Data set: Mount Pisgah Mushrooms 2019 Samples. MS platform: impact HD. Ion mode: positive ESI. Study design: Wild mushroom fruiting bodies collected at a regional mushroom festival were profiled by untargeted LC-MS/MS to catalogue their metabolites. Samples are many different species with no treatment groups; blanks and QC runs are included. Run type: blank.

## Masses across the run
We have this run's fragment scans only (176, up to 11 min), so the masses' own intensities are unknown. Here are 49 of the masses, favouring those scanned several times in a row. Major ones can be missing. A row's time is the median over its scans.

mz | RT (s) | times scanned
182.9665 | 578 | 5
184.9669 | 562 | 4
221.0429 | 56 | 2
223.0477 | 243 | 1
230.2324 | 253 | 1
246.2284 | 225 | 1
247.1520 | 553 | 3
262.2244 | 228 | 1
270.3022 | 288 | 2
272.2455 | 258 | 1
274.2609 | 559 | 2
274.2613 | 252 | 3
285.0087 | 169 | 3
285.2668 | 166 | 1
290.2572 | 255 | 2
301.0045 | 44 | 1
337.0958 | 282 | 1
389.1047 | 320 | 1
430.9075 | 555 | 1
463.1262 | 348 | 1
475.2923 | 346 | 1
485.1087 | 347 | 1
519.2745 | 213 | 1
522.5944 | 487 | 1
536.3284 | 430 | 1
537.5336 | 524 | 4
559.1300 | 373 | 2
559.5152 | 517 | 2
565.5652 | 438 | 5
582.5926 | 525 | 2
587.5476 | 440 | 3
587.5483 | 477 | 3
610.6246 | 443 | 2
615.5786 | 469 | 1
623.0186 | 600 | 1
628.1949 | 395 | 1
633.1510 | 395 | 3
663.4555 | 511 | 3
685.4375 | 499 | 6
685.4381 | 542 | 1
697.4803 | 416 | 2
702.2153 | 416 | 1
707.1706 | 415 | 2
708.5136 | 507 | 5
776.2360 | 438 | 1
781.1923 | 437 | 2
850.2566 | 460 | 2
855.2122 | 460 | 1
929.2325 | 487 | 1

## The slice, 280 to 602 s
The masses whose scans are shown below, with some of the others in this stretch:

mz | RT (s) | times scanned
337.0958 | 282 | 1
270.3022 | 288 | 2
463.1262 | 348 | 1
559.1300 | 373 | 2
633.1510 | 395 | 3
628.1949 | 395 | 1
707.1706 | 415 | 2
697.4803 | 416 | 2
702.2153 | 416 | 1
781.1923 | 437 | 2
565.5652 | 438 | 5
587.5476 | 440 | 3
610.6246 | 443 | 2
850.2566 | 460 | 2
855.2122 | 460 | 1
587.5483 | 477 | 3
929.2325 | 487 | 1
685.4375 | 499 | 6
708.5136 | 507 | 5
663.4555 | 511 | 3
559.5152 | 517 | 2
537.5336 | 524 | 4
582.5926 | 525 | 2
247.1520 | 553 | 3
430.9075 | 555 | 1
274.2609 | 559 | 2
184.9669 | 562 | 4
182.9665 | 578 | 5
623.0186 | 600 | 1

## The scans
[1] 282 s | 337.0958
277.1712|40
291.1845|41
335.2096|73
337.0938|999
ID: Best ion formula, uncertain: C16H18ClN2O4+.

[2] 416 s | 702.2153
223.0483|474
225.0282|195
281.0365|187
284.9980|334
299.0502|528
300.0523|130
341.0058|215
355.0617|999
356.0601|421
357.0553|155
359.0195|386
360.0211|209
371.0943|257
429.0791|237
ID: Formula candidates: C32H36N3O15+, score 0.10.

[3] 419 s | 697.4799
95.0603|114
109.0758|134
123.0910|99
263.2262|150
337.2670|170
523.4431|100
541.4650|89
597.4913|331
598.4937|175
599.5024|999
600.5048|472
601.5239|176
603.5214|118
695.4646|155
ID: Likely formula C39H69O8P ([M+H]+, ion C39H70O8P+).

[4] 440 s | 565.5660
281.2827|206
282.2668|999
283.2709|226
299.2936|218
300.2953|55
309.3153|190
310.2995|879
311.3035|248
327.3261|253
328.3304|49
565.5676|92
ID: Formula candidates: C36H73N2O2+, score 0.38.

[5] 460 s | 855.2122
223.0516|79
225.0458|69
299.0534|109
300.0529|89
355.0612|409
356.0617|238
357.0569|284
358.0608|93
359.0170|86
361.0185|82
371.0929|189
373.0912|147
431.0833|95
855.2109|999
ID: Ion formula C42H40NaO18+; adduct and structure open. This scan alone may not settle the call.
Fragment ions:
357.0569 C16H14NaO8+
855.2109 precursor

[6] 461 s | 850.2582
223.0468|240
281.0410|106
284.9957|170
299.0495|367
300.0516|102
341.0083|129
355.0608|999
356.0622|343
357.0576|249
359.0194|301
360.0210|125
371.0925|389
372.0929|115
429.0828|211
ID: Best ion formula, uncertain: C42H44NO18+. Another ion of the same compound would help confirm this.
Fragment ions:
223.0468 C10H9NO5+•
284.9957 C6H7NO12+•
371.0925 C23H15O5+
372.0929 C15H18NO10+
429.0828 C21H17O10+

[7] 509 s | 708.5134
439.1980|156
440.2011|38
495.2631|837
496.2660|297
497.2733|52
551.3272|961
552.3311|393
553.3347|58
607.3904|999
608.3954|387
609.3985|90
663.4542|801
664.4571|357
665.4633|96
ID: Formula candidates: C37H76NO7P2+, score 0.09. Precursor loses C2H7N to 663.4542.

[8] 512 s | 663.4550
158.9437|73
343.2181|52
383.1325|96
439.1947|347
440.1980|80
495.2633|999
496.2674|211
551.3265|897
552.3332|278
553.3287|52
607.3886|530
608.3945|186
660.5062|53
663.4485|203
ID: [M+H]+ of C42H63O4P, probably Tris(2,4-di-tert-butylphenyl)phosphate, CC(C)(C)c1ccc(OP(=O)(Oc2ccc(C(C)(C)C)cc2C(C)(C)C)Oc2ccc(C(C)(C)C)cc2C(C)(C)C)c(C(C)(C)C)c1. Class: Organic phosphoric acids and derivatives.
Possible structures for C42H63O4P [M+H]+ (probability):
Tris(2,4-di-tert-butylphenyl)phosphate, CC(C)(C)c1ccc(OP(=O)(Oc2ccc(C(C)(C)C)cc2C(C)(C)C)Oc2ccc(C(C)(C)C)cc2C(C)(C)C)c(C(C)(C)C)c1, p=0.83
other, p=0.17
Fragment ions:
495.2633 C30H40O4P+
551.3265 C34H48O4P+
607.3886 C38H56O4P+
663.4485 precursor

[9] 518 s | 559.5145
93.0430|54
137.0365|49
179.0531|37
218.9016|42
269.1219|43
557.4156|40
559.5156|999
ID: Likely inorganic or metal-containing ion. This scan alone may not settle the call.

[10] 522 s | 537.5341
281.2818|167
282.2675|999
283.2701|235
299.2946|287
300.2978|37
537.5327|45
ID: Formula candidates: C34H69N2O2+, score 0.11.

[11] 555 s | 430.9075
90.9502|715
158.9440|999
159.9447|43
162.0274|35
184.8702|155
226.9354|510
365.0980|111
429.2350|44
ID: Likely inorganic or metal-containing ion.

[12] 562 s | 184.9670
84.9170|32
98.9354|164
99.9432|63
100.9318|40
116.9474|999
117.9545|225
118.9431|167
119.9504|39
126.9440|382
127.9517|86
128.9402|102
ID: Likely inorganic or metal-containing ion.

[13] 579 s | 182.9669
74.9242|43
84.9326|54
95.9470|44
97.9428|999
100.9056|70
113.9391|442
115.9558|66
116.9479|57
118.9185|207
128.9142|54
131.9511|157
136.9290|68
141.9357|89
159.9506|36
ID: Likely inorganic or metal-containing ion.

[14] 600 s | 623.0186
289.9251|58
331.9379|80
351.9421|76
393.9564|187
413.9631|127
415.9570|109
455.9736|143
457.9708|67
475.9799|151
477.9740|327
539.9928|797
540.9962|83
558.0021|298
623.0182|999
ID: Likely inorganic or metal-containing ion.

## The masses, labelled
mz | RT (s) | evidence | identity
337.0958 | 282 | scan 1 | tentatively C16H18ClN2O4+
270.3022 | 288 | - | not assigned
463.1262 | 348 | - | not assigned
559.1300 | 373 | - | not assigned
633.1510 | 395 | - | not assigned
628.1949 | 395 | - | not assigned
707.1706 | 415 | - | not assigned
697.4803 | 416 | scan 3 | probably C39H69O8P [M+H]+
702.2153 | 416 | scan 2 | not assigned
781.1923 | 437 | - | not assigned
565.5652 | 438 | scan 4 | not assigned
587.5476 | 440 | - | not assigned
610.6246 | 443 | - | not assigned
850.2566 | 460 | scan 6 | tentatively C42H44NO18+
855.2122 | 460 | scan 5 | probably C42H40NaO18+
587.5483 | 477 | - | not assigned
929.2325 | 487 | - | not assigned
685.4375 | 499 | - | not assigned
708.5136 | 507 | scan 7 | not assigned
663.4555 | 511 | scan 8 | likely Tris(2,4-di-tert-butylphenyl)phosphate, C42H63O4P [M+H]+, usually a lab contaminant
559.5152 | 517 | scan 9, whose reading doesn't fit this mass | not assigned
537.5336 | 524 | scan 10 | not assigned
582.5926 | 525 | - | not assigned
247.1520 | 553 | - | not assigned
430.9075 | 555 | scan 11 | probably an inorganic or metal-containing ion
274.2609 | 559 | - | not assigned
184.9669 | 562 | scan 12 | probably an inorganic or metal-containing ion
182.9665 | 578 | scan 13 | probably an inorganic or metal-containing ion
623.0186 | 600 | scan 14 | probably an inorganic or metal-containing ion